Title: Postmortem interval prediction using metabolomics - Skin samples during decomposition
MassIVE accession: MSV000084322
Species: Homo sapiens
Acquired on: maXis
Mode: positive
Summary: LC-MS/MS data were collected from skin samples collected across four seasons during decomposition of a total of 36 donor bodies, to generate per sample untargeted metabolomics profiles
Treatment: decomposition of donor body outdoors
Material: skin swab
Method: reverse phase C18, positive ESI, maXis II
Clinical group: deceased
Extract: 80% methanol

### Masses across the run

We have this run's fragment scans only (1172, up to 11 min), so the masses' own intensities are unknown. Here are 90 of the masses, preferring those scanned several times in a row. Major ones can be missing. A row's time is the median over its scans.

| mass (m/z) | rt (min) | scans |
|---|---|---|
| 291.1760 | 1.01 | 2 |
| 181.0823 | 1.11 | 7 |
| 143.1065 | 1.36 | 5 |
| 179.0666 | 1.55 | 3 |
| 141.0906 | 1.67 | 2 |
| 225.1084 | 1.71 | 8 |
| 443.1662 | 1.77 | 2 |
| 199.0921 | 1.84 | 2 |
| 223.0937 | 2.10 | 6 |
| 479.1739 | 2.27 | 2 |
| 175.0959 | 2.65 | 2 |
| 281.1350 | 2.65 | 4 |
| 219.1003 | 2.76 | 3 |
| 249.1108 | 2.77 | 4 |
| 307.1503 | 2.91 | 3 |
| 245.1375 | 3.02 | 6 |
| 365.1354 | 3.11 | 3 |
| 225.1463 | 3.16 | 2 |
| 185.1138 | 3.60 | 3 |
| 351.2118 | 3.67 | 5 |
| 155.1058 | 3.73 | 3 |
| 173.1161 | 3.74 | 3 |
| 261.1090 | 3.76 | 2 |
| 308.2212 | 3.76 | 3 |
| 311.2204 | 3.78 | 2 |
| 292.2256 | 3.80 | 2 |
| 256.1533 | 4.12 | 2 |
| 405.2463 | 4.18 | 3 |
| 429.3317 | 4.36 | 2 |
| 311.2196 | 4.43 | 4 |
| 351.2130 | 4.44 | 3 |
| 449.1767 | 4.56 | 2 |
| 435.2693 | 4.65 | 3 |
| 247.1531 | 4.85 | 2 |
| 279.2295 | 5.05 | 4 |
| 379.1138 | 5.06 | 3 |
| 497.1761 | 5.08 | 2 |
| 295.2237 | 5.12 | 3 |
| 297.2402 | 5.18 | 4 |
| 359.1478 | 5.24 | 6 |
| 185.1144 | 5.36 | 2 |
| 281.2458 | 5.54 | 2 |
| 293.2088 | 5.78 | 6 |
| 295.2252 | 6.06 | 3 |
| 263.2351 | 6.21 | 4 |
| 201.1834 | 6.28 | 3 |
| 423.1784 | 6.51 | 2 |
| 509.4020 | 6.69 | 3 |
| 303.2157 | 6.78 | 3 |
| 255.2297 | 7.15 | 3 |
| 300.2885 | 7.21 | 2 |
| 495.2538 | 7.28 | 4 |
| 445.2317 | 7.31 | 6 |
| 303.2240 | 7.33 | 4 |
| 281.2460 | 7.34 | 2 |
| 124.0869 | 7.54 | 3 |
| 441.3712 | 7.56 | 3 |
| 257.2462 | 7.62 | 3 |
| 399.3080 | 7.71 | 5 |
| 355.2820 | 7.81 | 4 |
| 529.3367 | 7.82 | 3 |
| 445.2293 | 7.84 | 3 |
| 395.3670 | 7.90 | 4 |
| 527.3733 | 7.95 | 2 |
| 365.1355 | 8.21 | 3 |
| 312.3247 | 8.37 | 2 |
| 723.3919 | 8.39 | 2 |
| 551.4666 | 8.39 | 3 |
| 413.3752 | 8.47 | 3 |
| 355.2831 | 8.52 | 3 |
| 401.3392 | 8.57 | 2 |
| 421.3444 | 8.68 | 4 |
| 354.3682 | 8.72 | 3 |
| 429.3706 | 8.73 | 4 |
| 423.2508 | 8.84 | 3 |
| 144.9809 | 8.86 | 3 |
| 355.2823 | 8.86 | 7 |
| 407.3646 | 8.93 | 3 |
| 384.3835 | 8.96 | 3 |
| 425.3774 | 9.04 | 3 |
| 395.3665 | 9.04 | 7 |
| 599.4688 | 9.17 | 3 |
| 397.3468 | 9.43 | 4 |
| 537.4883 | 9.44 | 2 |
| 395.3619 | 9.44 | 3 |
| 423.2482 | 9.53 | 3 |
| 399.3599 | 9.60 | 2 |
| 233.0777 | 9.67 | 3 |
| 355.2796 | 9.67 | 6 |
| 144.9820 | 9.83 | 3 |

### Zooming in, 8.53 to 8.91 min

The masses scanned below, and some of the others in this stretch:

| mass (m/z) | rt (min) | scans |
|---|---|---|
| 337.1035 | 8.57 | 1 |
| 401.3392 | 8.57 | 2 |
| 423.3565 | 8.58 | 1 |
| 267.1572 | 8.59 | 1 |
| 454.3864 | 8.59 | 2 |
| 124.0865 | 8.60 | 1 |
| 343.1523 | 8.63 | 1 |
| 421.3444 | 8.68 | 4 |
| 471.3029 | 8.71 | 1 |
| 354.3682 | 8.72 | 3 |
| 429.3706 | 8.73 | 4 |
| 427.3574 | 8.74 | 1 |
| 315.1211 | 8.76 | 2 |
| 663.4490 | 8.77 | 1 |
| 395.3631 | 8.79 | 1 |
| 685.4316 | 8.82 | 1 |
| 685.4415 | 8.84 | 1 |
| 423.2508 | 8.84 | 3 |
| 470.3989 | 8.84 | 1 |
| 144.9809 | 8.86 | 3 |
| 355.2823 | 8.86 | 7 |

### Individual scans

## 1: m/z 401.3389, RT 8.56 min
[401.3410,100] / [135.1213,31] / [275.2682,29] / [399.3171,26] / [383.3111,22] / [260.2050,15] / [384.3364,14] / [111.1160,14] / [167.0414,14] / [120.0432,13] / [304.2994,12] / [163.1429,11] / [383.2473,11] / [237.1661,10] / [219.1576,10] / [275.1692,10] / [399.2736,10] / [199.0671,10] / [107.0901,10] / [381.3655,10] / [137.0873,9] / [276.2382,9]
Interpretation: Ion formula probably C27H45O2+. This scan alone may not settle the call. Some main peaks are unassigned, so the spectrum may be mixed.

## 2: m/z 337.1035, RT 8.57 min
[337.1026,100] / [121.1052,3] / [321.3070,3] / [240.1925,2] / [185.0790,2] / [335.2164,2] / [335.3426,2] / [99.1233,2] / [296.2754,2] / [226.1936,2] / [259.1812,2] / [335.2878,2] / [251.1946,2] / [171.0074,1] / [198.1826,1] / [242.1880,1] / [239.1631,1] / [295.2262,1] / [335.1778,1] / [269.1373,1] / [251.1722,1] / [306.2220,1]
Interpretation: Ion formula probably C18H18NaO5+. Another ion of the same compound would help confirm this.

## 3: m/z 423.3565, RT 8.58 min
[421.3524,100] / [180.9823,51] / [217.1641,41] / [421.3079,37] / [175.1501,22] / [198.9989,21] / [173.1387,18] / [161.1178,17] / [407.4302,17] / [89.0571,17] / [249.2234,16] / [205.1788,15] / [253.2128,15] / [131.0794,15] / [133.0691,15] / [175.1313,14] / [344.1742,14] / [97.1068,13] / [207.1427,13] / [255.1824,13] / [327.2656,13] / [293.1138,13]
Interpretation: Ion formula probably C30H47O+. This scan alone may not settle the call. Some main peaks are unassigned, so the spectrum may be mixed.

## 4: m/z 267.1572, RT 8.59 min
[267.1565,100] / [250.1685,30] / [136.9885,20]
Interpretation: Ion formula probably C15H23O4+. This scan alone may not settle the call.

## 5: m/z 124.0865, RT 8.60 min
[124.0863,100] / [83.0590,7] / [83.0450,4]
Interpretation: Ion formula probably C6H10N3+. Possibly formed in the source. Estimated probability 0.68.
Assigned peaks: 124.0863: precursor; 83.0590: C4H7N2+

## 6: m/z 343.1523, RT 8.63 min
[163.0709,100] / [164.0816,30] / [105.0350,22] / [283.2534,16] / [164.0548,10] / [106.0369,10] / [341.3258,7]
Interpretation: Composition C20H23O5+; not identified further. This scan alone may not settle the call. Some main peaks are unassigned, so the spectrum may be mixed.

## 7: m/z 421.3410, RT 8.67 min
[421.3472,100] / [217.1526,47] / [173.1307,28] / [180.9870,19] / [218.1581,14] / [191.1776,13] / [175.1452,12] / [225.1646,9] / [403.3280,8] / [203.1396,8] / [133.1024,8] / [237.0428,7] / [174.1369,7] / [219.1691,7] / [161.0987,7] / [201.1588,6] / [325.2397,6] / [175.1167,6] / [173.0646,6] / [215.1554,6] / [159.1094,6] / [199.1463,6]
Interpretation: Ion formula probably C30H45O+. This scan alone may not settle the call.

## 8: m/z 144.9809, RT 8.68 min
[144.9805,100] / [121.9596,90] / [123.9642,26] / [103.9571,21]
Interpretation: Ion formula probably C2H7ClO3P+. Some main peaks are unassigned, so the spectrum may be mixed.

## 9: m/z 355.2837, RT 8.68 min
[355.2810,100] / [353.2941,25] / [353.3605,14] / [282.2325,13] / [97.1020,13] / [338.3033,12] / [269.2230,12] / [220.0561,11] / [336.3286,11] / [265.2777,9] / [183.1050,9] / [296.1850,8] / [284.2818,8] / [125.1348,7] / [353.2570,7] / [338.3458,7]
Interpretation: Ion formula probably C21H39O4+. This scan alone may not settle the call.

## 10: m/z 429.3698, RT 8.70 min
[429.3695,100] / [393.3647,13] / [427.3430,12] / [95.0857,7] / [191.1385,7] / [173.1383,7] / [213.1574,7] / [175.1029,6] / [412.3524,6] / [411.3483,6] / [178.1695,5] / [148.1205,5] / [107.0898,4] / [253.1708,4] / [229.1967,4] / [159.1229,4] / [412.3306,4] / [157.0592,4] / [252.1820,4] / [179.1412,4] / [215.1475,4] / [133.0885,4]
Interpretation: Ion formula probably C29H49O2+. This scan alone may not settle the call.

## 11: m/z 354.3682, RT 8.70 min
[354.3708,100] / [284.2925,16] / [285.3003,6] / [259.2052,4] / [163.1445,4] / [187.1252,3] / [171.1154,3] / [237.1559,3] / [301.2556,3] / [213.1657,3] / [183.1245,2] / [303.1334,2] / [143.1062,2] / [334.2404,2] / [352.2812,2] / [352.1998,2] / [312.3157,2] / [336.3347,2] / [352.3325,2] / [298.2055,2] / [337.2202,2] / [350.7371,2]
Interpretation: Ion formula probably C23H48NO+. This scan alone may not settle the call.

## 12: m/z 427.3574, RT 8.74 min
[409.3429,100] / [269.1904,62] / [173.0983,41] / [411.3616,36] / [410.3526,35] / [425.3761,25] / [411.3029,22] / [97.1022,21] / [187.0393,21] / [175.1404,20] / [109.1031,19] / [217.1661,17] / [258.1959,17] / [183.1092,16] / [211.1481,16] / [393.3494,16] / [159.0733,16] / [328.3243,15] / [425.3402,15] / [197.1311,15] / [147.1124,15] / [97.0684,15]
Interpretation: Ion formula probably C29H47O2+.

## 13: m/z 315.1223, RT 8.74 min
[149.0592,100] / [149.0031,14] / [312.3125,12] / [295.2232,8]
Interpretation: Ion C18H19O5+, likely [M+H]+ of C18H18O5; structure open. Estimated probability 0.71.
Assigned peaks: 149.0592: C9H9O2+
Chance of each structure for C18H18O5 [M+H]+: Diethylene glycol dibenzoate, O=C(OCCOCCOC(=O)c1ccccc1)c1ccccc1 29%; none of these 71%

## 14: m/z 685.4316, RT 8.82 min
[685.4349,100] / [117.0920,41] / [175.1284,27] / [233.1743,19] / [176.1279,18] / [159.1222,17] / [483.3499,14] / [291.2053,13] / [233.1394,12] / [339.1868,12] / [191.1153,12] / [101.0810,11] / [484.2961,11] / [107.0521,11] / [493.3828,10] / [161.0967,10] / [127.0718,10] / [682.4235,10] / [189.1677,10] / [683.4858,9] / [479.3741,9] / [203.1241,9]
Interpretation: Ion formula probably C42H63NaO4P+. Another ion of the same compound would help confirm this.

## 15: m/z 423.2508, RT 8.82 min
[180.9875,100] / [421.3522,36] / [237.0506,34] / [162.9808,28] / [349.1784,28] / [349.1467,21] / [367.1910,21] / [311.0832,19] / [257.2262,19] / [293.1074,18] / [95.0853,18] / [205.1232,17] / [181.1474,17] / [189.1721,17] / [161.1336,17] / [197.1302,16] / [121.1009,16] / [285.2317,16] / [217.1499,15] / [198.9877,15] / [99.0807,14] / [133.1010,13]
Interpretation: Ion formula probably C20H40O7P+. This scan alone may not settle the call. Some main peaks are unassigned, so the spectrum may be mixed.

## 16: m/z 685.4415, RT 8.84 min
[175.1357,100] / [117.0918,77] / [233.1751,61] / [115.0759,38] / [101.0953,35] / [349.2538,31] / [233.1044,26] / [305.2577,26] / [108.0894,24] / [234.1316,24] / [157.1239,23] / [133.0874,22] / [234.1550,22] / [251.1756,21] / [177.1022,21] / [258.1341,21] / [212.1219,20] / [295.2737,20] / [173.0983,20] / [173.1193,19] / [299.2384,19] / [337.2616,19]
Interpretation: Ion formula probably C42H63NaO4P+. Another ion of the same compound would help confirm this.

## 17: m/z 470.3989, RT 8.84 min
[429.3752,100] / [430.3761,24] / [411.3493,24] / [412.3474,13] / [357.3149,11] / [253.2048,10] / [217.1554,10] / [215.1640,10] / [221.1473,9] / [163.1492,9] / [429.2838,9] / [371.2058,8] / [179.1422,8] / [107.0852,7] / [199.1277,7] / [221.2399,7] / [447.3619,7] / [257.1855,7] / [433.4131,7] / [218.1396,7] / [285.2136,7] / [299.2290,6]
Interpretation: Ion formula probably C31H52NO2+. Another ion of the same compound would help confirm this. Estimated probability 0.64.
Assigned peaks: 429.3752: C29H49O2+; 357.3149: C25H41O+; 179.1422: C12H19O+; 163.1492: C12H19+; 107.0852: C8H11+

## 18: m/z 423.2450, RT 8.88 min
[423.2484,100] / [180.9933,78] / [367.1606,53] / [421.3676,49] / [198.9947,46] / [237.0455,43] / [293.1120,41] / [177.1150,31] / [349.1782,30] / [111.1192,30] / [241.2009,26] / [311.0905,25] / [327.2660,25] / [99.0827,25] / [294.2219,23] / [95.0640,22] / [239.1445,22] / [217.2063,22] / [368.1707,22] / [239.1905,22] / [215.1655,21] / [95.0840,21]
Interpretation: Ion formula probably C20H40O7P+. This scan alone may not settle the call. Some main peaks are unassigned, so the spectrum may be mixed.

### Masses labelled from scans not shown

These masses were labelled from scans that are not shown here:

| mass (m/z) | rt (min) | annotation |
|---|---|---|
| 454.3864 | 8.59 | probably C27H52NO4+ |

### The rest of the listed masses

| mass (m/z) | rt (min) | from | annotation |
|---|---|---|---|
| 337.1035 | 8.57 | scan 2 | tentatively C18H18NaO5+ |
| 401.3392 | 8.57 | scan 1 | tentatively C27H45O2+ (the spectrum may be mixed) |
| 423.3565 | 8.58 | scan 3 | tentatively C30H47O+ (the spectrum may be mixed) |
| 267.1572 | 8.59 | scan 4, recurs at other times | tentatively C15H23O4+ (perhaps background, or a peak's tail) |
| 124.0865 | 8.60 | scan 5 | tentatively C6H10N3+ |
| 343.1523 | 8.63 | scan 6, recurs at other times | probably C20H23O5+ (the spectrum may be mixed) (perhaps background, or a peak's tail) |
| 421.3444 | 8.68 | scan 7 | tentatively C30H45O+ |
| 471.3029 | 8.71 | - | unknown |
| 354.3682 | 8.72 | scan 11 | tentatively C23H48NO+ |
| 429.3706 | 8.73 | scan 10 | tentatively C29H49O2+ |
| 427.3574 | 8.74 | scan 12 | tentatively C29H47O2+ |
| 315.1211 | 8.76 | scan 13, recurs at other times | probably C18H18O5 [M+H]+ (perhaps background, or a peak's tail) |
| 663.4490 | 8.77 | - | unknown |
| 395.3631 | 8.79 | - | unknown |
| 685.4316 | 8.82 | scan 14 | tentatively C42H63NaO4P+ |
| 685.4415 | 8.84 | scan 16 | tentatively C42H63NaO4P+ |
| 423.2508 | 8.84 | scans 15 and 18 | tentatively C20H40O7P+ (the spectrum may be mixed) |
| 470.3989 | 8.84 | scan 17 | tentatively C31H52NO2+ |
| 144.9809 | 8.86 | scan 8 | tentatively C2H7ClO3P+ (the spectrum may be mixed) |
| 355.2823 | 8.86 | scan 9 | tentatively C21H39O4+ |